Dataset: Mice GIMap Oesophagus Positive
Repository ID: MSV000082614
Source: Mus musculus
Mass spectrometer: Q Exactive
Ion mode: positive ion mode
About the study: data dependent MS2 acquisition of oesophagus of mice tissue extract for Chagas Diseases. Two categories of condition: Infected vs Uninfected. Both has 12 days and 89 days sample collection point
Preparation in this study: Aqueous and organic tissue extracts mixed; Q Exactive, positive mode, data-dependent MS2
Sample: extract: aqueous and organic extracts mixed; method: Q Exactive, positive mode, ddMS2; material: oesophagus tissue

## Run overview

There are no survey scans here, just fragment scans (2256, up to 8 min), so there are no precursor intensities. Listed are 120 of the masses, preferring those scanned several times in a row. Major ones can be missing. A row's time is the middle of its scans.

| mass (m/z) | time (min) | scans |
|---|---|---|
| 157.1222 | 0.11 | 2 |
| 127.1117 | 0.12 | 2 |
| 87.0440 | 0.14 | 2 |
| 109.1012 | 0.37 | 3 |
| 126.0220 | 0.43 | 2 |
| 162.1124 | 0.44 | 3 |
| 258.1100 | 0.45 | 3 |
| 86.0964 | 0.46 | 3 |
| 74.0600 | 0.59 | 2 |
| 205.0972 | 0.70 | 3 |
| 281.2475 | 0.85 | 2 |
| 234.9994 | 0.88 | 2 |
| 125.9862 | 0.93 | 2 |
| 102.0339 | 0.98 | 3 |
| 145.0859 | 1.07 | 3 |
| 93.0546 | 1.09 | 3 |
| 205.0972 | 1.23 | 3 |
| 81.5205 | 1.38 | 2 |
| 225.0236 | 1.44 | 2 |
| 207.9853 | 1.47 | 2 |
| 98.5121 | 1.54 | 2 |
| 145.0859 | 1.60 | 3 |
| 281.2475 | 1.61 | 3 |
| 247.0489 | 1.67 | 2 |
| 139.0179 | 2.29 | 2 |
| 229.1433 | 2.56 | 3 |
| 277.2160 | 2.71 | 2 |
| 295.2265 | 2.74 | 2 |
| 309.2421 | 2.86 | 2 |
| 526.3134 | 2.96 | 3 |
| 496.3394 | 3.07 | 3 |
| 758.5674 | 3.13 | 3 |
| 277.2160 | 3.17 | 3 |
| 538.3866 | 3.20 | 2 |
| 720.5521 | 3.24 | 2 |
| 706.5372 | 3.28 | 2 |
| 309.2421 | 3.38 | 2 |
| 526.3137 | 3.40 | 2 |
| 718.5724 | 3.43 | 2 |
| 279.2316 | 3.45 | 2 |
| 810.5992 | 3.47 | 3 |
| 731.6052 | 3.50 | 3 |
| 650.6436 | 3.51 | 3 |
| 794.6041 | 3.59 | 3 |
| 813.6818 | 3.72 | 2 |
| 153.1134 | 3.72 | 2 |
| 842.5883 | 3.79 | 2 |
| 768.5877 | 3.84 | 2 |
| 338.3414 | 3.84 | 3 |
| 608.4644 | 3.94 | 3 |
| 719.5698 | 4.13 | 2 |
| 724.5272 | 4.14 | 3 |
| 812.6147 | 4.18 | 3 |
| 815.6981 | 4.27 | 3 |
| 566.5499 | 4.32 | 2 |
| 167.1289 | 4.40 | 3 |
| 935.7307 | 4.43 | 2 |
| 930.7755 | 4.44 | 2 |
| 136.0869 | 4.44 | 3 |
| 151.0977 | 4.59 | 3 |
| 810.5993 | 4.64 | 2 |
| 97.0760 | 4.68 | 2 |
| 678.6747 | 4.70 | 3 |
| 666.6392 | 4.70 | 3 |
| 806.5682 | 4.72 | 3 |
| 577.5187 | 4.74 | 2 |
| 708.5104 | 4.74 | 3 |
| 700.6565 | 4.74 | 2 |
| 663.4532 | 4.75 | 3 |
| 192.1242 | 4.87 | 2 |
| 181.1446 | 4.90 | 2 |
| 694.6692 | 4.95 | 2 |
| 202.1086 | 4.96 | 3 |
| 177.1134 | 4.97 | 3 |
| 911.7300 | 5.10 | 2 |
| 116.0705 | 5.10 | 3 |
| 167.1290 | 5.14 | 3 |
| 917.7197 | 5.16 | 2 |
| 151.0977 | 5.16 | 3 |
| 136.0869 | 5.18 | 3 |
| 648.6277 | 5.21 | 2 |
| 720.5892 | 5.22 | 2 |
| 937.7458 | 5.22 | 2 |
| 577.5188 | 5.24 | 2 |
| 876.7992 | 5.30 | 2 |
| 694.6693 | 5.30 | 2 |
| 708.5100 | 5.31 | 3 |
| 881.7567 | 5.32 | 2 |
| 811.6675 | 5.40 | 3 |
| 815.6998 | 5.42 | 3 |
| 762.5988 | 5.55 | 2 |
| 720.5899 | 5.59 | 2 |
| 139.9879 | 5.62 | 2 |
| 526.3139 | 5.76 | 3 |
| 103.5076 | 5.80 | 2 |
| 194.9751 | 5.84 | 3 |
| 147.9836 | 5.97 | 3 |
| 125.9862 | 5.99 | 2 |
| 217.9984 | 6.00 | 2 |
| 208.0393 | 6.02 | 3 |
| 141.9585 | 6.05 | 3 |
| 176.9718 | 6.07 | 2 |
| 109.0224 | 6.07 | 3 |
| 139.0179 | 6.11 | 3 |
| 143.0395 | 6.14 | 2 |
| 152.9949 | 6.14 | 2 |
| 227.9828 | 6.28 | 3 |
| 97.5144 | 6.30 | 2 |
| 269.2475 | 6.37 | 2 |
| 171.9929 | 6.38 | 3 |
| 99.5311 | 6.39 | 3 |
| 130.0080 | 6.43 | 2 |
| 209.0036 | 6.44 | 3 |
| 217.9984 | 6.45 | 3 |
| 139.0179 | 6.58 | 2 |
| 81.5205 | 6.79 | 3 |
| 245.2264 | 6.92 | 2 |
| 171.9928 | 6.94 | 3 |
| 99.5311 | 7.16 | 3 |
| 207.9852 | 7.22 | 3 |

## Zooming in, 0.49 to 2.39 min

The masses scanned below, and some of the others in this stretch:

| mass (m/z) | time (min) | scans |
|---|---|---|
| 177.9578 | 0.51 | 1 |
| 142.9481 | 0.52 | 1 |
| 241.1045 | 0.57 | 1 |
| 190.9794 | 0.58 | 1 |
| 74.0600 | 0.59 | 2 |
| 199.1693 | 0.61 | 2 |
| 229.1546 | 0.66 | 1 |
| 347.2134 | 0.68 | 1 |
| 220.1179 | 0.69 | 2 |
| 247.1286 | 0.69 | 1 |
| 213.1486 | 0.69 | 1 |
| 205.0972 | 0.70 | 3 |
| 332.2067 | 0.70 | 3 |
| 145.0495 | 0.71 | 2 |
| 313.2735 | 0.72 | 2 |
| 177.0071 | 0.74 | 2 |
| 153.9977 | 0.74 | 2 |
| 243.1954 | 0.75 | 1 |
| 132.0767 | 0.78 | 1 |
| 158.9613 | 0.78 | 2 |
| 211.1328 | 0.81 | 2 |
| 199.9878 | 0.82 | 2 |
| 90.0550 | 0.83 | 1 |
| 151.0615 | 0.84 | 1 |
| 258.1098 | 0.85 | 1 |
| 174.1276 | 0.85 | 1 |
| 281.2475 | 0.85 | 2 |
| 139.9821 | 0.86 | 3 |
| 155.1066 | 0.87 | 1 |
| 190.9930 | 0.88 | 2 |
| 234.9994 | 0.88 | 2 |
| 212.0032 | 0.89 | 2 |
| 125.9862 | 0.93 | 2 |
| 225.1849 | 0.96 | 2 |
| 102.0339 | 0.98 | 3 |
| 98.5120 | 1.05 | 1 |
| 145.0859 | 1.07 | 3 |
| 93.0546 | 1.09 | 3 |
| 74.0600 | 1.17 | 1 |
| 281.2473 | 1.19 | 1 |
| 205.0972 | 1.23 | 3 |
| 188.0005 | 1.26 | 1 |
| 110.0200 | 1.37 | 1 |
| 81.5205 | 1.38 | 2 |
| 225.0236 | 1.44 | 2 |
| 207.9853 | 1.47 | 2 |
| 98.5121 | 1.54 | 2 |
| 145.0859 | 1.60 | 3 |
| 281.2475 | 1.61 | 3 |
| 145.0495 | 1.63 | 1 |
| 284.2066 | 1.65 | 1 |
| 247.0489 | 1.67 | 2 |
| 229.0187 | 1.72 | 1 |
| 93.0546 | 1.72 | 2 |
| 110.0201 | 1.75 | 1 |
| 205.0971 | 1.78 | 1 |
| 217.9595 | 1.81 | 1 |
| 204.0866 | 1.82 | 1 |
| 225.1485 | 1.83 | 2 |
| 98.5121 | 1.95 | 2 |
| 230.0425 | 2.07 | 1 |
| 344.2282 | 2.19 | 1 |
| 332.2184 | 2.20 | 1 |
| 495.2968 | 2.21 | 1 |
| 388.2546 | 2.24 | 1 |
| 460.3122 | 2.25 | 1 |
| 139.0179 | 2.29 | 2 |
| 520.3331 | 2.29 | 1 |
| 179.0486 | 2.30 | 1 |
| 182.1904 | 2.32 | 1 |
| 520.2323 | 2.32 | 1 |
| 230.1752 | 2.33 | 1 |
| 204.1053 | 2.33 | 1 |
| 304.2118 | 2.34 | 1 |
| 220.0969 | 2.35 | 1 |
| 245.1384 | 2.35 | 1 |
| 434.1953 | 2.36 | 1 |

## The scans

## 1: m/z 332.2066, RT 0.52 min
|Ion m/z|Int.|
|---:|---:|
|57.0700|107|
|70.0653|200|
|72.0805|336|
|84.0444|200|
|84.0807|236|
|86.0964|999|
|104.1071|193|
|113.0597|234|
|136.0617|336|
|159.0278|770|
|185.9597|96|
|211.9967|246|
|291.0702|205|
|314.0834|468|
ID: Best ion formula, uncertain: C16H30NO6+. A better scan would help confirm this.
Annotated peaks:
- 159.0278: C6H7O5+ (C10H23NO lost)
- 113.0597: C6H9O2+
- 104.1071: C5H14NO+
- 86.0964: C5H12N+
- 84.0807: C5H10N+
- 84.0444: C4H6NO+
- 72.0805: C4H10N+
- 70.0653: C4H8N+
- 57.0700: C4H9+

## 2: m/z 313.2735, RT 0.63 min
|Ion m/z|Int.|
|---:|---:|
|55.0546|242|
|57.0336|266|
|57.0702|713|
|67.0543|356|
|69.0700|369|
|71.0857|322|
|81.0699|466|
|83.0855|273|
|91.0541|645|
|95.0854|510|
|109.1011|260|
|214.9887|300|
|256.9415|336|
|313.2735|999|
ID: By mass alone: 109.1011 C8H13+, 95.0854 C7H11+, 91.0541 C7H7+, 83.0855 C6H11+, 81.0699 C6H9+, 71.0857 C5H11+, 69.0700 C5H9+, 67.0543 C5H7+, 57.0702 C4H9+, 57.0336 C3H5O+, 55.0546 C4H7+. Formula: undetermined. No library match.

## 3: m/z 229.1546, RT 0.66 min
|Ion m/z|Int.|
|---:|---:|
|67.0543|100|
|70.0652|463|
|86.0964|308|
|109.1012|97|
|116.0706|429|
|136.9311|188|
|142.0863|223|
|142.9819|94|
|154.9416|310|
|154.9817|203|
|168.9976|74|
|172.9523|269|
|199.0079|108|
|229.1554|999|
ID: Ion C11H21N2O3+, likely [M+H]+ of C11H20N2O3; structure open.
Annotated peaks:
- 229.1554: C11H21N2O3+ (precursor)
- 142.0863: C7H12NO2+ (C4H9NO lost)
- 116.0706: C5H10NO2+ (C6H11NO lost)
- 109.1012: C8H13+ (C3H8N2O3 lost)
- 86.0964: C5H12N+ (C6H9NO3 lost)
- 70.0652: C4H8N+ (C7H13NO3 lost)
- 67.0543: C5H7+ (C6H14N2O3 lost)
Structure candidates for C11H20N2O3 [M+H]+, most likely first:
- Leucylproline, CC(C)CC(N)C(=O)N1CCCC1C(=O)O (0.15)
- H-Ile-Pro-OH, CCC(C)C(N)C(=O)N1CCCC1C(=O)O (0.15)
- 1-[(2S)-2-aminohexanoyl]pyrrolidine-2-carboxylic acid, CCCCC(N)C(=O)N1CCCC1C(=O)O (0.03)
- something else (0.67)

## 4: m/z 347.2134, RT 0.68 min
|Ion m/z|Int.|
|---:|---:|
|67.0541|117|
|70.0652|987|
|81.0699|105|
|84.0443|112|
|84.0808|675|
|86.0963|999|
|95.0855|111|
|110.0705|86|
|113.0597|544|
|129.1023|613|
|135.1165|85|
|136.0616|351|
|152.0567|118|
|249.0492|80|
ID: By mass alone: 136.0616 C5H6N5+, 135.1165 C10H15+, 129.1023 C6H13N2O+, 113.0597 C6H9O2+, 95.0855 C7H11+, 86.0963 C5H12N+, 84.0808 C5H10N+, 84.0443 C4H6NO+, 81.0699 C6H9+, 70.0652 C4H8N+, 67.0541 C5H7+. Formula: undetermined. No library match.

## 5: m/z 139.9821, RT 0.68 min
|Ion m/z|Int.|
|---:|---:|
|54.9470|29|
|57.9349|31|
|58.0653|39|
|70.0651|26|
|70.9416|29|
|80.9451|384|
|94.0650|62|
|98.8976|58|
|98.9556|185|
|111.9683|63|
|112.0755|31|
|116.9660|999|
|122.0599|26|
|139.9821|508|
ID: Reads as inorganic or metal-containing ion.

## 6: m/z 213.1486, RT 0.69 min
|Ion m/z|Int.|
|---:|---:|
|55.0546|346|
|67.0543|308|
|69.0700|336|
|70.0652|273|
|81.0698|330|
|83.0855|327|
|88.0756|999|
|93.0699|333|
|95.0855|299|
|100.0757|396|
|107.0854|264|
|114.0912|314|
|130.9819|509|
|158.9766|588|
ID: By mass alone: 107.0854 C8H11+, 95.0855 C7H11+, 93.0699 C7H9+, 83.0855 C6H11+, 81.0698 C6H9+, 69.0700 C5H9+, 67.0543 C5H7+, 55.0546 C4H7+. Formula: undetermined. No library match.

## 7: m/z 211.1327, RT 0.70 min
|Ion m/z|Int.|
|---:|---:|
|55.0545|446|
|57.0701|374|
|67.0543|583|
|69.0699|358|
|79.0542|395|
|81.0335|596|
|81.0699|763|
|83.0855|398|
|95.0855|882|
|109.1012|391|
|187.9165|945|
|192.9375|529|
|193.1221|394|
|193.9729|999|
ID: Precursor loses H2O to 193.1221. By mass alone: 109.1012 C8H13+, 95.0855 C7H11+, 83.0855 C6H11+, 81.0699 C6H9+, 81.0335 C5H5O+, 79.0542 C6H7+, 69.0699 C5H9+, 67.0543 C5H7+, 57.0701 C4H9+, 55.0545 C4H7+. Formula: undetermined. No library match.

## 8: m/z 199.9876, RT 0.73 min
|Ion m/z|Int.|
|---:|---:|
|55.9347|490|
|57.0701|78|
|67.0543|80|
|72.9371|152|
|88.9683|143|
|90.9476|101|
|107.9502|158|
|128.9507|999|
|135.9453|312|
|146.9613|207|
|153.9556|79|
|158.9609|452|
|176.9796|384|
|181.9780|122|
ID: Reads as inorganic or metal-containing ion.

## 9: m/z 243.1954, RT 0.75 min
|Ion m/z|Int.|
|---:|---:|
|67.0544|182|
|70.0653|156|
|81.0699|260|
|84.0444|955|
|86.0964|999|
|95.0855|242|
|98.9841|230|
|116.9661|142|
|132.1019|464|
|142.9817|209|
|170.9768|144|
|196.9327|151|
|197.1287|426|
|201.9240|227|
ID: By mass alone: 95.0855 C7H11+, 81.0699 C6H9+, 67.0544 C5H7+. Formula: undetermined. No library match.

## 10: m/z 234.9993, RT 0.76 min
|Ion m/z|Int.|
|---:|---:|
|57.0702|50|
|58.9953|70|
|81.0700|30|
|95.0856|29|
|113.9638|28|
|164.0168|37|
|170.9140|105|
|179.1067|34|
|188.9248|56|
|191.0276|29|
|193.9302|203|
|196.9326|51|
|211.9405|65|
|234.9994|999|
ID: Ion C10H7N2OS2+, likely [M+H]+ of C10H6N2OS2; structure open.

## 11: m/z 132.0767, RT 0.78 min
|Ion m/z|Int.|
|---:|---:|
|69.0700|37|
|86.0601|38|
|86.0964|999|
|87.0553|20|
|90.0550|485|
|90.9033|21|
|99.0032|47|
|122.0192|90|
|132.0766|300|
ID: Ion formula C4H10N3O2+; adduct and structure open. Much of the strong signal is not assigned to this ion.

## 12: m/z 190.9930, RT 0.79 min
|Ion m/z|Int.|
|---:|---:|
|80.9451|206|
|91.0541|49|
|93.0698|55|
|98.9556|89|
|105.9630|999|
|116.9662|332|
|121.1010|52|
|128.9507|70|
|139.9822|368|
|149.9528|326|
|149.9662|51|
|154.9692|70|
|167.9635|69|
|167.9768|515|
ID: Reads as inorganic or metal-containing ion.

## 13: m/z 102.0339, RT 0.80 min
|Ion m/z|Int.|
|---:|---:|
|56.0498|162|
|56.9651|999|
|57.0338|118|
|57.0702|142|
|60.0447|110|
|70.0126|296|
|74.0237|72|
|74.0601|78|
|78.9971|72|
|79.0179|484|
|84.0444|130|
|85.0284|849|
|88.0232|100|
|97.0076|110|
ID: Formula: undetermined. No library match.

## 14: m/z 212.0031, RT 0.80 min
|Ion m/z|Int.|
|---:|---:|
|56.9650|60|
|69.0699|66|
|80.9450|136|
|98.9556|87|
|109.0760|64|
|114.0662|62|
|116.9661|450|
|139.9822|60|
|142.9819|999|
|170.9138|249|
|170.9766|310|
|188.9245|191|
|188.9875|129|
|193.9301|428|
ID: Reads as inorganic or metal-containing ion. A better scan would help confirm this.

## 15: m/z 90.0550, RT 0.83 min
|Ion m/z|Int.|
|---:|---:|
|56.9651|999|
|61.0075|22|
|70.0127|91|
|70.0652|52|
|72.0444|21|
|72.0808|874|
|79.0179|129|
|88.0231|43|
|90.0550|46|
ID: Ion formula C3H8NO2+; adduct and structure open. Possibly formed in the source. Much of the strong signal is not assigned to this ion.

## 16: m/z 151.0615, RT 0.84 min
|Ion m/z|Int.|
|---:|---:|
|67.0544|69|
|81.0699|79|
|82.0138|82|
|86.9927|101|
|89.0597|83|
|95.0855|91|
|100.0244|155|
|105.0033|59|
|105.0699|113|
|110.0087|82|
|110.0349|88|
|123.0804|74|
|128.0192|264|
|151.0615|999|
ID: Ion formula C6H7N4O+; adduct and structure open.

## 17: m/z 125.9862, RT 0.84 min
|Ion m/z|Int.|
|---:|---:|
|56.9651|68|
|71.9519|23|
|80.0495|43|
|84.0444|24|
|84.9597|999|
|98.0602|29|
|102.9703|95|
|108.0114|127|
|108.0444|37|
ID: Reads as calcium adduct ion (CaC3H4NO2+).

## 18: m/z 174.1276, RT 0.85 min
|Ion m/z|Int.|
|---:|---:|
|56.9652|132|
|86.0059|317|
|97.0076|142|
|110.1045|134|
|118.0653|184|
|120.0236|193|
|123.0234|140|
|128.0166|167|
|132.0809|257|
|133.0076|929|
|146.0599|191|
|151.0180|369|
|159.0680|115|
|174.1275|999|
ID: Best ion formula, uncertain: C12H16N+. Much of the strong signal is not assigned to this ion.

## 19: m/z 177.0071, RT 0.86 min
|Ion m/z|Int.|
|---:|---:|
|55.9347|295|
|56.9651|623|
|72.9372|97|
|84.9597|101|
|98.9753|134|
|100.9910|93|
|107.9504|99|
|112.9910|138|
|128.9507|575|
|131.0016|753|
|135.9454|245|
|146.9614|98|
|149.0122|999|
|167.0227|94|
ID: Reads as inorganic or metal-containing ion.

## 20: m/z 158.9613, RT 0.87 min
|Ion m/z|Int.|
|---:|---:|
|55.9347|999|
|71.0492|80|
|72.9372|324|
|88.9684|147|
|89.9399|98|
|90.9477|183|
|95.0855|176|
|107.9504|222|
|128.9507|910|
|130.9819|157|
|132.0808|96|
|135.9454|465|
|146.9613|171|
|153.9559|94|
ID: Reads as salt cluster ion.

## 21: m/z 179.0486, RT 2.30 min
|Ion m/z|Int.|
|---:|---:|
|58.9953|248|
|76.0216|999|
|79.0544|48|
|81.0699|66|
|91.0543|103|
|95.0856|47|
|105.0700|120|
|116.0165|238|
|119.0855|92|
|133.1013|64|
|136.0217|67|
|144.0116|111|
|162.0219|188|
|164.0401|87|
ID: Level 3: C5H10N2O3S | [M+H]+ | Cys-gly or isomer | NC(CS)C(O)=NCC(=O)O.
Annotated peaks:
- 162.0219: C5H8NO3S+ (NH3 lost)
- 144.0116: C5H6NO2S+ (H2O + NH3 lost)
- 116.0165: C4H6NOS+ (CH5NO2 lost)
- 76.0216: C2H6NS+ (C3H5NO3 lost)
- 58.9953: C2H3S+ (C3H8N2O3 lost)

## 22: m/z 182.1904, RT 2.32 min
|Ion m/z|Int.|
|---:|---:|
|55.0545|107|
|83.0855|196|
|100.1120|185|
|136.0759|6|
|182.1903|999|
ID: Ion formula C12H24N+; adduct and structure open.
Annotated peaks:
- 182.1903: C12H24N+ (precursor)
- 100.1120: C6H14N+ (C6H10 lost)
- 83.0855: C6H11+ (C6H13N lost)
- 55.0545: C4H7+ (C8H17N lost)

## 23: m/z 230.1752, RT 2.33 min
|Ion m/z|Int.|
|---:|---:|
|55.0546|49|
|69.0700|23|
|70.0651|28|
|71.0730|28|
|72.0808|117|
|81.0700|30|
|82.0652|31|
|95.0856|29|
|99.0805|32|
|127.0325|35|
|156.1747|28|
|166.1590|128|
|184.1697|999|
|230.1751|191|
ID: Ion C12H24NO3+, likely [M+H]+ of C12H23NO3; structure open. Likely class: Carboxylic acids and derivatives.
Annotated peaks:
- 230.1751: C12H24NO3+ (precursor)
- 184.1697: C11H22NO+ (CH2O2 lost)
- 166.1590: C11H20N+ (CH2O2 + H2O lost)
- 72.0808: C4H10N+ (C8H14O3 lost)
- 55.0546: C4H7+ (C8H17NO3 lost)

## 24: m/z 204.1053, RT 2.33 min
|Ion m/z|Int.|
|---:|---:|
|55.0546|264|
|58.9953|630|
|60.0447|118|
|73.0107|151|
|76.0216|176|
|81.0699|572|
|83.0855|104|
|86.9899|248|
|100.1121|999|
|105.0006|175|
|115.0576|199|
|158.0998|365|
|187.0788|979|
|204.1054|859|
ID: Ion C9H18NO2S+, likely [M+H]+ of C9H17NO2S; structure open.
Annotated peaks:
- 204.1054: C9H18NO2S+ (precursor)
- 187.0788: C9H15O2S+ (NH3 lost)
- 158.0998: C8H16NS+ (CH2O2 lost)
- 115.0576: C6H11S+ (C3H7NO2 lost)
- 105.0006: C3H5O2S+ (C6H13N lost)
- 100.1121: C6H14N+ (C3H4O2S lost)
- 86.9899: C3H3OS+ (C6H15NO lost)
- 83.0855: C6H11+ (C3H7NO2S lost)
- 81.0699: C6H9+ (C3H9NO2S lost)
- 76.0216: C2H6NS+ (C7H12O2 lost)
- 73.0107: C3H5S+ (C6H13NO2 lost)
- 60.0447: C2H6NO+ (C7H12OS lost)
- 58.9953: C2H3S+ (C7H15NO2 lost)
- 55.0546: C4H7+ (C5H11NO2S lost)
Structure candidates for C9H17NO2S [M+H]+, most likely first:
- 2-pentyl-1,3-thiazolidine-4-carboxylic acid, CCCCCC1NC(C(=O)O)CS1 (0.27)
- 2-pentan-2-yl-1,3-thiazolidine-4-carboxylic acid, CCCC(C)C1NC(C(=O)O)CS1 (0.12)
- CC(C)CCC1NC(C(=O)O)CS1 (in silico) (0.04)
- CCC(C)CC1NC(C(=O)O)CS1 (in silico) (0.03)
- something else (0.54)

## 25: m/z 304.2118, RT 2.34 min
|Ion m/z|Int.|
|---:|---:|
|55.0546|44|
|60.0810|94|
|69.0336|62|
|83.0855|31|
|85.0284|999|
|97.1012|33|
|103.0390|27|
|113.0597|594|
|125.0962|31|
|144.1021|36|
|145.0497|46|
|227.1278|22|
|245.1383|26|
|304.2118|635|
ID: CAR 8:0;O, C15H29NO5, [M+H]+; acylcarnitine by its class-specific fragments.
Annotated peaks:
- 304.2118: C15H30NO5+ (precursor)
- 145.0497: C6H9O4+ (C9H21NO lost)
- 113.0597: C6H9O2+ (C9H21NO3 lost)
- 85.0284: C4H5O2+
- 69.0336: C4H5O+
- 60.0810: C3H10N+
- 55.0546: C4H7+

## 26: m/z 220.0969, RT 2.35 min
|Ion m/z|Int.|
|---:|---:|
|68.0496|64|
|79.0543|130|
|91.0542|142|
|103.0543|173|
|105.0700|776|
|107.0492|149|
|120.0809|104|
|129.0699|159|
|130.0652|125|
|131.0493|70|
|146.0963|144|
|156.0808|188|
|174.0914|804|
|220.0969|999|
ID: Ion formula C12H14NO3+; adduct and structure open.
Annotated peaks:
- 220.0969: C12H14NO3+ (precursor)
- 174.0914: C11H12NO+ (CH2O2 lost)
- 156.0808: C11H10N+ (CH2O2 + H2O lost)
- 146.0963: C10H12N+ (C2H2O3 lost)
- 131.0493: C9H7O+ (C3H7NO2 lost)
- 130.0652: C9H8N+ (C3H6O3 lost)
- 129.0699: C10H9+ (C2H5NO3 lost)
- 120.0809: C8H10N+ (C4H4O3 lost)
- 107.0492: C7H7O+ (C5H7NO2 lost)
- 105.0700: C8H9+ (C4H5NO3 lost)
- 103.0543: C8H7+ (C4H7NO3 lost)
- 91.0542: C7H7+ (C5H7NO3 lost)
- 79.0543: C6H7+ (C6H7NO3 lost)
- 68.0496: C4H6N+ (C8H8O3 lost)

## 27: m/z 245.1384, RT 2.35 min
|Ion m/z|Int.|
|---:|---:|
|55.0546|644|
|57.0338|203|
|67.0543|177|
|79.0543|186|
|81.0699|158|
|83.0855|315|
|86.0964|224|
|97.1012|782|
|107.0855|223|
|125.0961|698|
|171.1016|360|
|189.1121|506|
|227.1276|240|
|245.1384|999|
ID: Formula C12H20O5 ([M+H]+), rings plus double bonds: 3. No structure assigned.
Annotated peaks:
- 245.1384: C12H21O5+ (precursor)
- 227.1276: C12H19O4+ (H2O lost)
- 189.1121: C9H17O4+ (C3H4O lost)
- 171.1016: C9H15O3+ (C3H6O2 lost)
- 125.0961: C8H13O+ (C4H8O4 lost)
- 107.0855: C8H11+ (C4H10O5 lost)
- 97.1012: C7H13+ (C5H8O5 lost)
- 83.0855: C6H11+ (C6H10O5 lost)
- 81.0699: C6H9+ (C6H12O5 lost)
- 79.0543: C6H7+ (C6H14O5 lost)
- 67.0543: C5H7+ (C7H14O5 lost)
- 57.0338: C3H5O+ (C9H16O4 lost)
- 55.0546: C4H7+ (C8H14O5 lost)

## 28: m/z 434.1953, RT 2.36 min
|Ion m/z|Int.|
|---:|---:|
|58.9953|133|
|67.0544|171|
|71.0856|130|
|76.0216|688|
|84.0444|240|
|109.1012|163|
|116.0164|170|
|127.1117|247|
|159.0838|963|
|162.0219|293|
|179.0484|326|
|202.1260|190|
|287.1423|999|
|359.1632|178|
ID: Ion C18H32N3O7S+, likely [M+H]+ of C18H31N3O7S; structure open.
Annotated peaks:
- 359.1632: C16H27N2O5S+ (C2H5NO2 lost)
- 287.1423: C13H23N2O3S+ (C5H9NO4 lost)
- 202.1260: C10H20NOS+
- 162.0219: C5H8NO3S+
- 159.0838: C8H15OS+
- 127.1117: C8H15O+
- 116.0164: C4H6NOS+
- 109.1012: C8H13+
- 84.0444: C4H6NO+
- 76.0216: C2H6NS+
- 71.0856: C5H11+
- 67.0544: C5H7+
- 58.9953: C2H3S+
Structure candidates for C18H31N3O7S [M+H]+, most likely first:
- CCCCCC(=O)CCSCC(NC(=O)CCC(N)C(=O)O)C(=O)NCC(=O)O (in silico) (0.21)
- something else (0.79)

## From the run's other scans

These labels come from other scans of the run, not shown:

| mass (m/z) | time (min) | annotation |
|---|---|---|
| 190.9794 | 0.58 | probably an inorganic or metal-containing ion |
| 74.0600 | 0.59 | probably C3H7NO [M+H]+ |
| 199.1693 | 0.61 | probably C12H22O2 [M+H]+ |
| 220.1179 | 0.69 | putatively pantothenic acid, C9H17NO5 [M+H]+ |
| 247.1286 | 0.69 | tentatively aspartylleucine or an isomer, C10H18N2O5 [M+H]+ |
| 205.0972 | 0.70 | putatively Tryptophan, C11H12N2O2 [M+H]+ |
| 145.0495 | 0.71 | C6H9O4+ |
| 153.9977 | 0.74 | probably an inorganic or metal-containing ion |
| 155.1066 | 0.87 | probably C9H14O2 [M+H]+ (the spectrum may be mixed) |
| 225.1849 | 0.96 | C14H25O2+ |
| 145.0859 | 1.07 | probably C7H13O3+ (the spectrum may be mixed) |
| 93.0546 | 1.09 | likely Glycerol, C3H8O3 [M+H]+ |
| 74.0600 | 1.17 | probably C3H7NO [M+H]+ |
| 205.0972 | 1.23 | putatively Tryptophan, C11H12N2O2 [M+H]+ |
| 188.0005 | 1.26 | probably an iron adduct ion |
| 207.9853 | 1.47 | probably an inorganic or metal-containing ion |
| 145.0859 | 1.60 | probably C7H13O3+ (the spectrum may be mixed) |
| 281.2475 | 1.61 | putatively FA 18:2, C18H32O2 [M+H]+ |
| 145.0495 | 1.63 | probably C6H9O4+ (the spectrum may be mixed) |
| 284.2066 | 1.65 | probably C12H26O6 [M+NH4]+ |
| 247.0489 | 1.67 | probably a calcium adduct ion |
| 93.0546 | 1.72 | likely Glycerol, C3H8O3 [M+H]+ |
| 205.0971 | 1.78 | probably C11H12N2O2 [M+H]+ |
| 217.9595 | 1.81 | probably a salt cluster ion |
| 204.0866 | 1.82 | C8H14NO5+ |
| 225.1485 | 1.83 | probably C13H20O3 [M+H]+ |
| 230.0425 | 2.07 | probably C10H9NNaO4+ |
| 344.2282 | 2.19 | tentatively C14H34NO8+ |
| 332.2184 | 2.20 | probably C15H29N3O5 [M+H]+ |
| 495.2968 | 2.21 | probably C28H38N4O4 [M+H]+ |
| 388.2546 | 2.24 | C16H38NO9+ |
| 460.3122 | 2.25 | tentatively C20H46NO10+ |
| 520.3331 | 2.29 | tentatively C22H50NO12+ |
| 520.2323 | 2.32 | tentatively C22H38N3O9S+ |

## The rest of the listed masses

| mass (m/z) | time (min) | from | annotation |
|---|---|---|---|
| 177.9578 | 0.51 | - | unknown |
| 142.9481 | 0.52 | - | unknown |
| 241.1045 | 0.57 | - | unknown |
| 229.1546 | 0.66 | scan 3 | probably C11H20N2O3 [M+H]+ |
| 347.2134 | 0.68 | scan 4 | unknown |
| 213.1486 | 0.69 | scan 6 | unknown |
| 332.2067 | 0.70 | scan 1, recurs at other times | tentatively C16H30NO6+ (perhaps background, or a peak's tail) |
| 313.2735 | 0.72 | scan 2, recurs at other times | unknown (perhaps background, or a peak's tail) |
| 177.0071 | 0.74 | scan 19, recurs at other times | probably an inorganic or metal-containing ion (perhaps background, or a peak's tail) |
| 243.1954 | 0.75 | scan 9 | unknown |
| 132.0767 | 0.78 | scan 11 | probably C4H10N3O2+ (the spectrum may be mixed) |
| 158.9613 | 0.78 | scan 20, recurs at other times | probably a salt cluster ion (perhaps background, or a peak's tail) |
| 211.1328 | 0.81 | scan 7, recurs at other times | unknown (perhaps background, or a peak's tail) |
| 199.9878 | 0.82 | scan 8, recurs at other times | probably an inorganic or metal-containing ion (perhaps background, or a peak's tail) |
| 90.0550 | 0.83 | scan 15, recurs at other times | probably C3H8NO2+ (the spectrum may be mixed) (perhaps background, or a peak's tail) |
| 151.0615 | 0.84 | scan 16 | probably C6H7N4O+ |
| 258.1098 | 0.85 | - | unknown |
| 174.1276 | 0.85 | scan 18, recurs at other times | tentatively C12H16N+ (the spectrum may be mixed) (perhaps background, or a peak's tail) |
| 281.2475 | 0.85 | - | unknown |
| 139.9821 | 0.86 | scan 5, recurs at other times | probably an inorganic or metal-containing ion (perhaps background, or a peak's tail) |
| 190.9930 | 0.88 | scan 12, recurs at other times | probably an inorganic or metal-containing ion (perhaps background, or a peak's tail) |
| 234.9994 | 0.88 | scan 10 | probably C10H6N2OS2 [M+H]+ |
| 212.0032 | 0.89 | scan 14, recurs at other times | probably an inorganic or metal-containing ion (perhaps background, or a peak's tail) |
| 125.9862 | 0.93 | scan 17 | probably a calcium adduct ion |
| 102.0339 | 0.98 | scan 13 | unknown |
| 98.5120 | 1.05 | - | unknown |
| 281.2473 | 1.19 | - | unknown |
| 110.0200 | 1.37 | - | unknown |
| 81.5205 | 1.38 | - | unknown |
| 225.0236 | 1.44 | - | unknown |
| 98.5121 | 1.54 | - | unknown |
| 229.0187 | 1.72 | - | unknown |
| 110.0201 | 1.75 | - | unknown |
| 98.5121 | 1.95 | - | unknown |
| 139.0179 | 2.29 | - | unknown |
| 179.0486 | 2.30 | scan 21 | tentatively Cys-gly or an isomer, C5H10N2O3S [M+H]+ |
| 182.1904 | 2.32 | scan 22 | C12H24N+ |
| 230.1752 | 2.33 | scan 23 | probably C12H23NO3 [M+H]+ |
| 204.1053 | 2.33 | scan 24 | probably C9H17NO2S [M+H]+ |
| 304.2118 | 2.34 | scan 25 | CAR 8:0;O, C15H29NO5 [M+H]+ |
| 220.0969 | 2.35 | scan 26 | C12H14NO3+ |
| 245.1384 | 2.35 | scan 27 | probably C12H20O5 [M+H]+ |
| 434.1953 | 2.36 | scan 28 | probably C18H31N3O7S [M+H]+ |